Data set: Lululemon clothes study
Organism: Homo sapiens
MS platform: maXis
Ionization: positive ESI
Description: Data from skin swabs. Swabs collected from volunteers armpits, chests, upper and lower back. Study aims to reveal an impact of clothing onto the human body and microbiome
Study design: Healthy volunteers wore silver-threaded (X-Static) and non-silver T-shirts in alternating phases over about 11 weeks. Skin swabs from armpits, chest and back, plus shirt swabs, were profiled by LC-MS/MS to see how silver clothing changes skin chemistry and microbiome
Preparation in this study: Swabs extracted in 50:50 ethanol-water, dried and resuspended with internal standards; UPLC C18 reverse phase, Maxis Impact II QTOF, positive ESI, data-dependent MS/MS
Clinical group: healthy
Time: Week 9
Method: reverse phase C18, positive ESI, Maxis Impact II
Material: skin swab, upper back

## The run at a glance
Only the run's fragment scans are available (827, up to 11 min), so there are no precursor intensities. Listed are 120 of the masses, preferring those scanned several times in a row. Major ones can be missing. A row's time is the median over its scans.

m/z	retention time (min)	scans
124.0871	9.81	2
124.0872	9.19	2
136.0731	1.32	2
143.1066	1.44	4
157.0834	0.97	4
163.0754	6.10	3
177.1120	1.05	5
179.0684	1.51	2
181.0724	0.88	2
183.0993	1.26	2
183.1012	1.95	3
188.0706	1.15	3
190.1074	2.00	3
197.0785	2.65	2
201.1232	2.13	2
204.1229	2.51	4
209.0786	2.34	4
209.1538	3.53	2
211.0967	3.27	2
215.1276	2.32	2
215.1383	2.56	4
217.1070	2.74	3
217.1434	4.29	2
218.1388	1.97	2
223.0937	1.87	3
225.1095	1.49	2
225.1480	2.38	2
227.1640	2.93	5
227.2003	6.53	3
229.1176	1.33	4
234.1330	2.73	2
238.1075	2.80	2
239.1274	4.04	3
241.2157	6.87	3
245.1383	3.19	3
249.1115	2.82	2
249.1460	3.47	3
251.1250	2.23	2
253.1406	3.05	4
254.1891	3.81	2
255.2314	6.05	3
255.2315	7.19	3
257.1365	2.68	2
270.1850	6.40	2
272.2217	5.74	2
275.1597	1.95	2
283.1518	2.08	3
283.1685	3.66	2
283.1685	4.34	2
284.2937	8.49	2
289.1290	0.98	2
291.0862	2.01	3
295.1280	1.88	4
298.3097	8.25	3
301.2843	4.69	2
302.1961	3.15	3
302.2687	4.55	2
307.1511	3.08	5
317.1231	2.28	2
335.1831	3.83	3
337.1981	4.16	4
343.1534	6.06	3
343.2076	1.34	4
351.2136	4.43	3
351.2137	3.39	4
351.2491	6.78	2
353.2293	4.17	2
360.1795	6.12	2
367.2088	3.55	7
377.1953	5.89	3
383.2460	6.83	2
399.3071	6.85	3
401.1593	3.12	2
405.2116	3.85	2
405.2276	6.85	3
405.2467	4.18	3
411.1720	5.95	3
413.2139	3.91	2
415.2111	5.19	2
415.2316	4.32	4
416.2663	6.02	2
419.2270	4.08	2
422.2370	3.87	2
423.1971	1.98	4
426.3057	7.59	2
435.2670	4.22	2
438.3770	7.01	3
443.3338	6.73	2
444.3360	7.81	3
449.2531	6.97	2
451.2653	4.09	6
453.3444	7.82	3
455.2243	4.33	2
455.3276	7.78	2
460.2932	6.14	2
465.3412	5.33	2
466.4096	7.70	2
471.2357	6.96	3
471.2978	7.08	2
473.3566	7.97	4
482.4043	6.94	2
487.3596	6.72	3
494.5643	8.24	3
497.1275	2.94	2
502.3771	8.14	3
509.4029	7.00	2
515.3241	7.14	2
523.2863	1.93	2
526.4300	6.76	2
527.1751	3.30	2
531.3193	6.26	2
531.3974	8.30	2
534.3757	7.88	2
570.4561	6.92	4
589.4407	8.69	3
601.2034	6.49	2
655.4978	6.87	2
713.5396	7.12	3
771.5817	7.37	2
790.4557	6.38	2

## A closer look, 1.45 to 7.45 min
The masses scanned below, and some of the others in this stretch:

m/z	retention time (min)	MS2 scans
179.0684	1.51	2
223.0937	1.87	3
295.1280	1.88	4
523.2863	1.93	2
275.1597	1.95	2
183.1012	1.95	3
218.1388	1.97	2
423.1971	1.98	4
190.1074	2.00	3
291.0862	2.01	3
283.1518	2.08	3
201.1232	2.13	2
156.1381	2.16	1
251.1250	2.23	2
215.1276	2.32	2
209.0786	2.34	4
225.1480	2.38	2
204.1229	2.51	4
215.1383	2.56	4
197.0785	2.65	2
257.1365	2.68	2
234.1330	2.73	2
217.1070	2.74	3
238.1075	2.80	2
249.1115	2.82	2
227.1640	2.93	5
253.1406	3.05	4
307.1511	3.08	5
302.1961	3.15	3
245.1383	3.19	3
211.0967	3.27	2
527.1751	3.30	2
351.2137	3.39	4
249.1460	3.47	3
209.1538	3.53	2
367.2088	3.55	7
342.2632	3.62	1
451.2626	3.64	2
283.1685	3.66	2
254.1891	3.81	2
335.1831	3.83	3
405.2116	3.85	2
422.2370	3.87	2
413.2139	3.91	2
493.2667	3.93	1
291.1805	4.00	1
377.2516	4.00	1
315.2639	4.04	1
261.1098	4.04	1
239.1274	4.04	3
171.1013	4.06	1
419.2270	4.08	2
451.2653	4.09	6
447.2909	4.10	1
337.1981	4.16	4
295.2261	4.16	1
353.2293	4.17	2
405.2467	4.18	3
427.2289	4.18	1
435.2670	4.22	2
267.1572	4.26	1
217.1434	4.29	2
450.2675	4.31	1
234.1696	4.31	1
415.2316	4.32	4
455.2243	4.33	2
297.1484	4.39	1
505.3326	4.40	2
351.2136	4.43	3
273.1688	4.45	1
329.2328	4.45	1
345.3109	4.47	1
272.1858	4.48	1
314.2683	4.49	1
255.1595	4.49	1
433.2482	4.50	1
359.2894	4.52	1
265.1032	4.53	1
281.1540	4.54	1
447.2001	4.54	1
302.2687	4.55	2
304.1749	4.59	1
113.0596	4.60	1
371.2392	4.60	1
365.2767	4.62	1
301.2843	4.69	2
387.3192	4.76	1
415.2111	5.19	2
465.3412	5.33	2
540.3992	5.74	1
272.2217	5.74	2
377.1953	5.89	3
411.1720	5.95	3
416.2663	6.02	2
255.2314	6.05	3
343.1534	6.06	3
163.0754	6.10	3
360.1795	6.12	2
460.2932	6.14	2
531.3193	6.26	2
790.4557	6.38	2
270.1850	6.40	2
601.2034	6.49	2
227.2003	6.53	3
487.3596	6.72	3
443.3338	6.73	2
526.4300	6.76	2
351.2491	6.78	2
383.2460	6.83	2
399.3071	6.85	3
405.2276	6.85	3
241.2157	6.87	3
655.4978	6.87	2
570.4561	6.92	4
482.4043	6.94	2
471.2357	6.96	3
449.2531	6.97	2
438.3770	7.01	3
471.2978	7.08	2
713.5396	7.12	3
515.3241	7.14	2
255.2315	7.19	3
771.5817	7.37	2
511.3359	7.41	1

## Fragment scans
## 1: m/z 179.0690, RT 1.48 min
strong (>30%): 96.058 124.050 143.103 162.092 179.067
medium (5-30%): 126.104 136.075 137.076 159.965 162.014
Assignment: Tentative composition C8H12NaO3+. Another ion of the same compound would help confirm this.

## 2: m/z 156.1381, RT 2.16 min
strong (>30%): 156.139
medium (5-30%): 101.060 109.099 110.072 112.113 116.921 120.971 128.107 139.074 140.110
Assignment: Tentative composition C9H18NO+.

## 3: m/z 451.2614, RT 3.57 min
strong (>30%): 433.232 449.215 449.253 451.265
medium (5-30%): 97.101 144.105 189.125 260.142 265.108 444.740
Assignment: Fragments with one fitting formula: 97.101 C7H13+. No confident formula. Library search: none.

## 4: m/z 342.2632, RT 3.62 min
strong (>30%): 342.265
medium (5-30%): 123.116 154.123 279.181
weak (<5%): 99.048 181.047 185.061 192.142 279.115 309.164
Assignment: Tentative composition C19H36NO4+. The call may need more than this one scan.

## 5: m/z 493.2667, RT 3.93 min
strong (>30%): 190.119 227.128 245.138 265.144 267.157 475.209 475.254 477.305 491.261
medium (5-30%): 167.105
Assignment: Mass differences fit H2O to 475.254. No confident formula. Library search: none.

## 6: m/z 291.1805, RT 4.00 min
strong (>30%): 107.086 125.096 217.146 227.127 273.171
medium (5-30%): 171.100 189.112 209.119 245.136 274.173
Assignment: Tentative composition C14H27O6+.
Ranked candidates for C14H26O6 [M+H]+: 9-O-(2,3-dihydroxypropyl) 1-O-ethyl nonanedioate, CCOC(=O)CCCCCCCC(=O)OCC(O)CO (in silico) 0.16; other 0.84
Peak assignments: 107.086 C8H11+; 125.096 C8H13O+; 171.100 C9H15O3+; 189.112 C9H17O4+; 209.119 C12H17O3+; 227.127 C12H19O4+; 245.136 C12H21O5+; 273.171 C14H25O5+

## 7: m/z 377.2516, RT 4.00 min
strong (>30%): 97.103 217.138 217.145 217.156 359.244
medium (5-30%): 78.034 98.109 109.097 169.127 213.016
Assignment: Composition C19H37O7+; not identified further. This scan alone may not settle the call. Much of the strong signal is not assigned to this ion.

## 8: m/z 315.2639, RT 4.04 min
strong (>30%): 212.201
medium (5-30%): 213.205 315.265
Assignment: Tentatively 2-[3-(decanoylamino)propyl-dimethylazaniumyl]acetate, CCCCCCCCCC(=O)NCCC[N+](C)(C)CC(=O)[O-] (C17H34N2O3, [M+H]+).
Ranked candidates for C17H34N2O3 [M+H]+: 2-[3-(decanoylamino)propyl-dimethylazaniumyl]acetate, CCCCCCCCCC(=O)NCCC[N+](C)(C)CC(=O)[O-] 0.54; other 0.46
Peak assignments: 212.201 C13H26NO+; 315.265 precursor

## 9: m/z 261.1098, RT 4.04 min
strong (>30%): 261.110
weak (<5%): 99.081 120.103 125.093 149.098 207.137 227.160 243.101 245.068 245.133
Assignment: Tentative composition C13H18NaO4+. Another ion of the same compound would help confirm this.

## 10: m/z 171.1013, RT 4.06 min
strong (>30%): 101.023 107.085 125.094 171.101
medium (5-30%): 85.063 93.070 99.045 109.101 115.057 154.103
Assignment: Likely formula C9H14O3 ([M+H]+, ion C9H15O3+).

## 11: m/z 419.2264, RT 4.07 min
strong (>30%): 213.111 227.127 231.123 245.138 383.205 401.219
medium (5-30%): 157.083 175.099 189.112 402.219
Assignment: Tentative composition C20H35O9+.
Peak assignments: 189.112 C9H17O4+; 213.111 C11H17O4+; 227.127 C12H19O4+; 231.123 C11H19O5+; 245.138 C12H21O5+; 383.205 C20H31O7+; 401.219 C20H33O8+

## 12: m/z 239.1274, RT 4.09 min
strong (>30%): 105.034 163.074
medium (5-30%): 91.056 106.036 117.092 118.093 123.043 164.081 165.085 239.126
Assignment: Likely formula C13H18O4 ([M+H]+, ion C13H19O4+). This scan alone may not settle the call.
Ranked candidates for C13H18O4 [M+H]+: 1-(2-hydroxypropoxy)propan-2-yl benzoate, CC(O)COCC(C)OC(=O)c1ccccc1 0.34; 1-(1-hydroxypropan-2-yloxy)propan-2-yl benzoate, CC(CO)OCC(C)OC(=O)c1ccccc1 0.08; other 0.58
Peak assignments: 91.056 C7H7+; 105.034 C7H5O+; 117.092 C6H13O2+; 123.043 C7H7O2+; 163.074 C10H11O2+; 239.126 precursor

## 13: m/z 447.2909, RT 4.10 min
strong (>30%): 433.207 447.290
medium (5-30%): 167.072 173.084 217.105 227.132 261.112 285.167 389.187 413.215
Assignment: Tentative composition C21H44NaO8+. Another ion of the same compound would help confirm this. Much of the strong signal is not assigned to this ion.

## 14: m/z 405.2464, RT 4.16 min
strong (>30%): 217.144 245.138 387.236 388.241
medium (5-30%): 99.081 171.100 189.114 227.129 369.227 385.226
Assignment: Tentative composition C20H37O8+.
Peak assignments: 99.081 C6H11O+; 171.100 C9H15O3+; 189.114 C9H17O4+; 217.144 C11H21O4+; 227.129 C12H19O4+; 245.138 C12H21O5+; 369.227 C20H33O6+; 387.236 C20H35O7+

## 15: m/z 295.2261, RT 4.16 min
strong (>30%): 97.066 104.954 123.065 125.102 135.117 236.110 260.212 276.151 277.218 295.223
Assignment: Composition C18H31O3+; not identified further. Much of the strong signal is not assigned to this ion.

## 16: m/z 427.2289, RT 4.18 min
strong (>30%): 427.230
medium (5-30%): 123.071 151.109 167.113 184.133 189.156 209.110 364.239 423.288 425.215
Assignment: Composition C20H36NaO8+; not identified further. Another ion of the same compound would help confirm this.

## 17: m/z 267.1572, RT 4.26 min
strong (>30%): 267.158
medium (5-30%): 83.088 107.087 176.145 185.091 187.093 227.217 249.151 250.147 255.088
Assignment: Tentative composition C15H23O4+. This scan alone may not settle the call. Much of the strong signal is not assigned to this ion.

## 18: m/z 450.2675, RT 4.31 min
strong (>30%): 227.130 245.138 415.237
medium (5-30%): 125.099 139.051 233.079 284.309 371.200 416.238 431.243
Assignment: Composition C21H40NO9+; not identified further. Likely class: Glycerolipids. This scan alone may not settle the call.
Peak assignments: 233.079 C13H13O4+; 245.138 C12H21O5+; 415.237 C21H35O8+

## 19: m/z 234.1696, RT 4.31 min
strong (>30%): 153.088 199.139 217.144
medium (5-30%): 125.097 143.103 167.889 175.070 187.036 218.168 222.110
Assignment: Tentative composition C11H24NO4+. Much of the strong signal is not assigned to this ion.

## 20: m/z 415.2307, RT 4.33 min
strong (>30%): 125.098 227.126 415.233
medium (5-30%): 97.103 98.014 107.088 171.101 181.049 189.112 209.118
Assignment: Tentative composition C21H35O8+. Another ion of the same compound would help confirm this.
Peak assignments: 97.103 C7H13+; 125.098 C8H13O+; 171.101 C9H15O3+; 181.049 C9H9O4+; 189.112 C9H17O4+; 209.118 C12H17O3+; 227.126 C12H19O4+; 415.233 precursor

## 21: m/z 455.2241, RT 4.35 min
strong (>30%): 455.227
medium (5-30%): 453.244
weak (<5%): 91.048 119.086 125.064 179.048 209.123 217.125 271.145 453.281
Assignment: Composition C21H36NaO9+; not identified further. Another ion of the same compound would help confirm this.

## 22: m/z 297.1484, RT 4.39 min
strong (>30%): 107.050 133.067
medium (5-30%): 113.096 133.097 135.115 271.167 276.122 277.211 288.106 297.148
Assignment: Likely formula C19H20O3 ([M+H]+, ion C19H21O3+).
Peak assignments: 107.050 C7H7O+; 113.096 C7H13O+; 135.115 C10H15+; 297.148 precursor

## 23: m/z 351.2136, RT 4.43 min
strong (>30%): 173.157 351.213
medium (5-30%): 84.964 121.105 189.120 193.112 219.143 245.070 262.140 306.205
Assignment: Tentative composition C20H31O5+. This scan alone may not settle the call. Much of the strong signal is not assigned to this ion.

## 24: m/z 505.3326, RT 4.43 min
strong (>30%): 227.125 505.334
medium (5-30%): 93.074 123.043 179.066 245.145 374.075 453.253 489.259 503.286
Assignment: Tentative composition C24H50NaO9+. Another ion of the same compound would help confirm this.

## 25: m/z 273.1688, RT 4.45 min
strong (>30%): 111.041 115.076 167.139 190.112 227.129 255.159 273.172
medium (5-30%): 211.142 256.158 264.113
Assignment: Mass differences fit H2O to 255.159, C2H6O to 227.129. No confident formula. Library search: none.

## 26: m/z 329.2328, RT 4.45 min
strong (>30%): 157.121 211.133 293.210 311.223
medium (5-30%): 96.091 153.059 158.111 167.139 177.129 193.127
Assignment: Tentative composition C18H33O5+. Much of the strong signal is not assigned to this ion.

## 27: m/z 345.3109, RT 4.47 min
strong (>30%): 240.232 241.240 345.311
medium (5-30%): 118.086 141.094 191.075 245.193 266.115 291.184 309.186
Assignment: Fragments with one fitting formula: 118.086 C5H12NO2+. Ranked ion formulas (unconfirmed): C19H41N2O3+, score 0.11. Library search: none.

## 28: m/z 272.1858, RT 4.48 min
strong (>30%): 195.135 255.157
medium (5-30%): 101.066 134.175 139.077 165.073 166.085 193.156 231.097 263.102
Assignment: Tentative composition C14H26NO4+. This scan alone may not settle the call. Much of the strong signal is not assigned to this ion.

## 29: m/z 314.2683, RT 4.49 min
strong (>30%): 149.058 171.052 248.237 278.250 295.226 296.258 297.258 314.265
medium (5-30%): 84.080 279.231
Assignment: Composition C18H36NO3+; not identified further. Much of the strong signal is not assigned to this ion.

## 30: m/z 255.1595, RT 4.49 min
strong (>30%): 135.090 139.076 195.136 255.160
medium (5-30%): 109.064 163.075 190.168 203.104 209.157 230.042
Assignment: Tentative composition C14H23O4+. Much of the strong signal is not assigned to this ion.

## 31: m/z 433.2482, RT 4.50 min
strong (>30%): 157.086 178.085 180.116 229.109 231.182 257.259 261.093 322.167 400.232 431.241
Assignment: Tentative composition C21H37O9+. This scan alone may not settle the call. Much of the strong signal is not assigned to this ion.

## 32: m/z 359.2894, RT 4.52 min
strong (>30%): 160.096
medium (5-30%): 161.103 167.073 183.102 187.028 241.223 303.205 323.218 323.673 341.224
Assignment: Ranked ion formulas (unconfirmed): C19H39N2O4+, score 0.20. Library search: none.

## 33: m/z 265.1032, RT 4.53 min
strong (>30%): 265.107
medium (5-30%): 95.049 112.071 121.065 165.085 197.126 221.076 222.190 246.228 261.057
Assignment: Tentative composition C12H18NaO5+. Another ion of the same compound would help confirm this.

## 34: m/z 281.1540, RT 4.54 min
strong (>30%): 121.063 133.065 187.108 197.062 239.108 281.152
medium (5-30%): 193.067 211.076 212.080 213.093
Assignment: Tentative composition C19H21O2+. Much of the strong signal is not assigned to this ion.

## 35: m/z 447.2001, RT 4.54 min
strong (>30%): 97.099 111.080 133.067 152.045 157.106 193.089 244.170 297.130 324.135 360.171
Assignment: Tentative composition C24H31O8+. This scan alone may not settle the call. Much of the strong signal is not assigned to this ion.

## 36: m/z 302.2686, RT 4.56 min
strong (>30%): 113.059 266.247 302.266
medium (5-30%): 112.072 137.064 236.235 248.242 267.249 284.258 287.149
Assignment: Tentative composition C17H36NO3+.
Peak assignments: 113.059 C6H9O2+; 236.235 C16H30N+; 266.247 C17H32NO+; 284.258 C17H34NO2+; 302.266 precursor

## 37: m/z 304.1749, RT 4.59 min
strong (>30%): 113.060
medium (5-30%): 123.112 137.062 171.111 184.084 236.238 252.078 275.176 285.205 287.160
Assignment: Tentative composition C14H26NO6+. This scan alone may not settle the call.
Ranked candidates for C14H22O6 [M+NH4]+: C=C(C)C(=O)OCCOCCOCCOC(=O)C(=C)C 0.18; other 0.82
Peak assignments: 113.060 C6H9O2+

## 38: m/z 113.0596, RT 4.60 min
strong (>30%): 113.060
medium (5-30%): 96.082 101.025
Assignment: Tentative composition C6H9O2+. May be an in-source fragment.

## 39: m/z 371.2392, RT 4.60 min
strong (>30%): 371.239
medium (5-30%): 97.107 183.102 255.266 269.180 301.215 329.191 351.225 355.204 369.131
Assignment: Composition C18H36NaO6+; not identified further. Another ion of the same compound would help confirm this.

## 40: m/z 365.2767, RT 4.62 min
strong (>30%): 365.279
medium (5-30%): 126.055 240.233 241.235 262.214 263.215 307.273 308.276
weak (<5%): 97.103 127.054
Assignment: [M+Na]+ of C19H38N2O3: Lauramidopropyl betaine, CCCCCCCCCCCC(=O)NCCC[N+](C)(C)CC(=O)[O-], or an isomer much like it. This scan alone may not settle the call.
Peak assignments: 126.055 C6H8NO2+; 127.054 C10H7+; 240.233 C15H30NO+; 365.279 precursor

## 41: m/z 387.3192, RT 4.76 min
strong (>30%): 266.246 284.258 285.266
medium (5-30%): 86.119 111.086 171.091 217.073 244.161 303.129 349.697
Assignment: Ranked ion formulas (unconfirmed): C21H43N2O4+, score 0.12. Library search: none.

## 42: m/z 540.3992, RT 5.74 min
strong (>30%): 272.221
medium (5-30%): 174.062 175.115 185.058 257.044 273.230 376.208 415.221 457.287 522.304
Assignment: No confident formula. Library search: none.

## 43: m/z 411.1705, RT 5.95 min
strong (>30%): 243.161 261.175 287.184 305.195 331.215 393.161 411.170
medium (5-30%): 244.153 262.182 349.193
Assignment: Mass differences fit H2O to 393.161, SO3 to 331.215. No confident formula. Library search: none.

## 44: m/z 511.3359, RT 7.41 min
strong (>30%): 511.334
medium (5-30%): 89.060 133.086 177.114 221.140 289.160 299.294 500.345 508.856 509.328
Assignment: Fragments with one fitting formula: 89.060 C4H9O2+. No confident formula. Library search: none.

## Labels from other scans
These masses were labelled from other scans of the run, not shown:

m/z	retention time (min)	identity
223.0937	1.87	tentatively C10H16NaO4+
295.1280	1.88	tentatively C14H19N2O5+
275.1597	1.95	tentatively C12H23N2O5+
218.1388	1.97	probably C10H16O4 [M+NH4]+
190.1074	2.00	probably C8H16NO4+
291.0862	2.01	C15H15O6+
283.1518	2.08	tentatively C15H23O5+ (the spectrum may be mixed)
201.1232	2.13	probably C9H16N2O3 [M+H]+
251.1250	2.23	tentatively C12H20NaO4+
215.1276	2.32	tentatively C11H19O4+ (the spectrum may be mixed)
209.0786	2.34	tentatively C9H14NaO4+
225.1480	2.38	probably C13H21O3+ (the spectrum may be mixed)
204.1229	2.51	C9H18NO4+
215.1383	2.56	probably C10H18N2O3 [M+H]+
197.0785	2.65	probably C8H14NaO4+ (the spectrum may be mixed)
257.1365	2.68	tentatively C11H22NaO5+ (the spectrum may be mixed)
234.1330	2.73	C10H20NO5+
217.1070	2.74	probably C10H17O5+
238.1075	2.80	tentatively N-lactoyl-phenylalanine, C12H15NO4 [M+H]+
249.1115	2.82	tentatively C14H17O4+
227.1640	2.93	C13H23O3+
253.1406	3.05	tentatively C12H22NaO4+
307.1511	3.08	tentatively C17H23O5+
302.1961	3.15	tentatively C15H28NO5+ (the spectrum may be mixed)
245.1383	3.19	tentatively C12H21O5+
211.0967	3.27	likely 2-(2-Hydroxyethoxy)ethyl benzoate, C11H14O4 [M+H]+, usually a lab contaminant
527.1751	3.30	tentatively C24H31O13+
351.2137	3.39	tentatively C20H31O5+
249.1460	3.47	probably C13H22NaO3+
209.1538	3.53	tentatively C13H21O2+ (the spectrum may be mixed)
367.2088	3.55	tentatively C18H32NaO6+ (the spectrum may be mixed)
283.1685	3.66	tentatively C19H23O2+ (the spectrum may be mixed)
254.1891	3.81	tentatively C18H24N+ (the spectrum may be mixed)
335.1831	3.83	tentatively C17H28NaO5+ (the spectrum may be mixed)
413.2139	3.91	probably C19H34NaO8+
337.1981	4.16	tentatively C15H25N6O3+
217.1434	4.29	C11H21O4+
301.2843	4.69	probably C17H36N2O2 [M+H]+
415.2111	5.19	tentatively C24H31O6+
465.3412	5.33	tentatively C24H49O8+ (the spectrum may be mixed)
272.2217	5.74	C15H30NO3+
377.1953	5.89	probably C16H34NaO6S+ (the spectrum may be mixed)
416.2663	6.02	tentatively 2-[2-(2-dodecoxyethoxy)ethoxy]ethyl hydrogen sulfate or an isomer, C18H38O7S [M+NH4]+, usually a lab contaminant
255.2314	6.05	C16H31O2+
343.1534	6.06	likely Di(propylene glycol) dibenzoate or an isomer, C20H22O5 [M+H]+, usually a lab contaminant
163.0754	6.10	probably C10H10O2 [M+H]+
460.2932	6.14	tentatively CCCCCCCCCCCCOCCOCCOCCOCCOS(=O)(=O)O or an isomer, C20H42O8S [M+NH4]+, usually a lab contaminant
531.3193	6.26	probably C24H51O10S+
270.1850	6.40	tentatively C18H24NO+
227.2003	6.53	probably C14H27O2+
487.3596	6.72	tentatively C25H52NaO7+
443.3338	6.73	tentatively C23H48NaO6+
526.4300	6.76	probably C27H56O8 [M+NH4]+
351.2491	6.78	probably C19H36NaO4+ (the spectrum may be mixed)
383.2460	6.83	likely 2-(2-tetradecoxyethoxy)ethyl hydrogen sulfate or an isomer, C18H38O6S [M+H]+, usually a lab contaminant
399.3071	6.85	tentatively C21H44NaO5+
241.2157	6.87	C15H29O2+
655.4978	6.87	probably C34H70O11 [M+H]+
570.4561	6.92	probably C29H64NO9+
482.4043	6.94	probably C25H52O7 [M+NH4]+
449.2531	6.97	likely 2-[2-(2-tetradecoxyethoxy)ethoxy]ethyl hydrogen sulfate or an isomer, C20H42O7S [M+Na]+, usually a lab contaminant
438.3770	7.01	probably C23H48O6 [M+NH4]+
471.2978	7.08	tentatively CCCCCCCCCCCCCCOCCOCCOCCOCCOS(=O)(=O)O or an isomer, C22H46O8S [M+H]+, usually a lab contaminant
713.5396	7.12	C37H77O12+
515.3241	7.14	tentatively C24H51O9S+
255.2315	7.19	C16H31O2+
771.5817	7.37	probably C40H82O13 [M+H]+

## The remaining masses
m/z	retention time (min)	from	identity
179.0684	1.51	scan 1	tentatively C8H12NaO3+
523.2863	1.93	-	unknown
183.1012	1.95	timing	probably [M+H-H2O]+ of the molecule that gives 218.1388 (C10H16O4)
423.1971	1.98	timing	probably [2M+Na]+ of the molecule that gives 218.1388 (C10H16O4)
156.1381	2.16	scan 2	tentatively C9H18NO+
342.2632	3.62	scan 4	tentatively C19H36NO4+
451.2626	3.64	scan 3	unknown
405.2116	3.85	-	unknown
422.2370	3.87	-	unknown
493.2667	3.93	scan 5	unknown
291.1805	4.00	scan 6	tentatively C14H27O6+
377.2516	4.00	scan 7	probably C19H37O7+ (the spectrum may be mixed)
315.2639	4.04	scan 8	tentatively 2-[3-(decanoylamino)propyl-dimethylazaniumyl]acetate, C17H34N2O3 [M+H]+, usually a lab contaminant
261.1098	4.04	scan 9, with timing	probably [M+Na]+ of the molecule that gives 239.1274 (C13H18O4)
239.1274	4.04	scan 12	probably C13H18O4 [M+H]+
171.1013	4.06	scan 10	probably C9H14O3 [M+H]+
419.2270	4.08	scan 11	tentatively C20H35O9+
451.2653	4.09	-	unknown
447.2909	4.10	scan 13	tentatively C21H44NaO8+ (the spectrum may be mixed)
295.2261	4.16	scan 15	probably C18H31O3+ (the spectrum may be mixed)
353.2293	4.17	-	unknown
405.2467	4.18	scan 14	tentatively C20H37O8+
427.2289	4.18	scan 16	probably C20H36NaO8+
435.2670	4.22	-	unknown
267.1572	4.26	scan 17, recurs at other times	tentatively C15H23O4+ (the spectrum may be mixed) (perhaps background, or a peak's tail)
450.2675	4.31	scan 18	probably C21H40NO9+
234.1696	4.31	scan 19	tentatively C11H24NO4+ (the spectrum may be mixed)
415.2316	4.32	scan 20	tentatively C21H35O8+
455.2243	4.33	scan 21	probably C21H36NaO9+
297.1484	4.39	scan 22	probably C19H20O3 [M+H]+
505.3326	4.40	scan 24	tentatively C24H50NaO9+
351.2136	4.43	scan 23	tentatively C20H31O5+ (the spectrum may be mixed)
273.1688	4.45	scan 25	unknown
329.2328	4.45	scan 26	tentatively C18H33O5+ (the spectrum may be mixed)
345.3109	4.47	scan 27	unknown
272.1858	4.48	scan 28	tentatively C14H26NO4+ (the spectrum may be mixed)
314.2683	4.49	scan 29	probably C18H36NO3+ (the spectrum may be mixed)
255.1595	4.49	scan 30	tentatively C14H23O4+ (the spectrum may be mixed)
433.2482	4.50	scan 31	tentatively C21H37O9+ (the spectrum may be mixed)
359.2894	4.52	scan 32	unknown
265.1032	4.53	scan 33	tentatively C12H18NaO5+
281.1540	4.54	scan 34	tentatively C19H21O2+ (the spectrum may be mixed)
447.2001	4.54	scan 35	tentatively C24H31O8+ (the spectrum may be mixed)
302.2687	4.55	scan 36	tentatively C17H36NO3+
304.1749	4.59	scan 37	tentatively C14H26NO6+
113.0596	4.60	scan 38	tentatively C6H9O2+
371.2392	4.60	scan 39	probably C18H36NaO6+
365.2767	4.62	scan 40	likely Lauramidopropyl betaine or an isomer, C19H38N2O3 [M+Na]+, usually a lab contaminant
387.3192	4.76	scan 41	unknown
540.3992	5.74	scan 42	unknown
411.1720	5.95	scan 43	unknown
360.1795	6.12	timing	probably [M+NH4]+ of the molecule that gives 343.1534 (likely Di(propylene glycol) dibenzoate or an isomer), usually a lab contaminant
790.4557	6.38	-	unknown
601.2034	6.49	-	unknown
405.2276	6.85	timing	probably [M+Na]+ of the molecule that gives 383.2460 (C18H38O6S), usually a lab contaminant
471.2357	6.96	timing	probably [M+2Na-H]+ of the molecule that gives 449.2531 (C20H42O7S), usually a lab contaminant
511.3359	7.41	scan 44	unknown

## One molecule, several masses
- At 1.97 min, 3 masses probably come from one molecule, C10H16O4: 218.1388 [M+NH4]+, 183.1012 [M+H-H2O]+ and 423.1971 [2M+Na]+.
- At 4.04 min, 2 masses probably come from one molecule, C13H18O4: 239.1274 [M+H]+ and 261.1098 [M+Na]+.
- At 6.06 min, 2 masses probably come from one molecule, likely Di(propylene glycol) dibenzoate or an isomer (C20H22O5), usually a lab contaminant: 343.1534 [M+H]+ and 360.1795 [M+NH4]+.
- At 6.83 min, 2 masses probably come from one molecule, likely 2-(2-tetradecoxyethoxy)ethyl hydrogen sulfate or an isomer (C18H38O6S), usually a lab contaminant: 383.2460 [M+H]+ and 405.2276 [M+Na]+.
- At 6.97 min, 2 masses probably come from one molecule, likely 2-[2-(2-tetradecoxyethoxy)ethoxy]ethyl hydrogen sulfate or an isomer (C20H42O7S), usually a lab contaminant: 449.2531 [M+Na]+ and 471.2357 [M+2Na-H]+.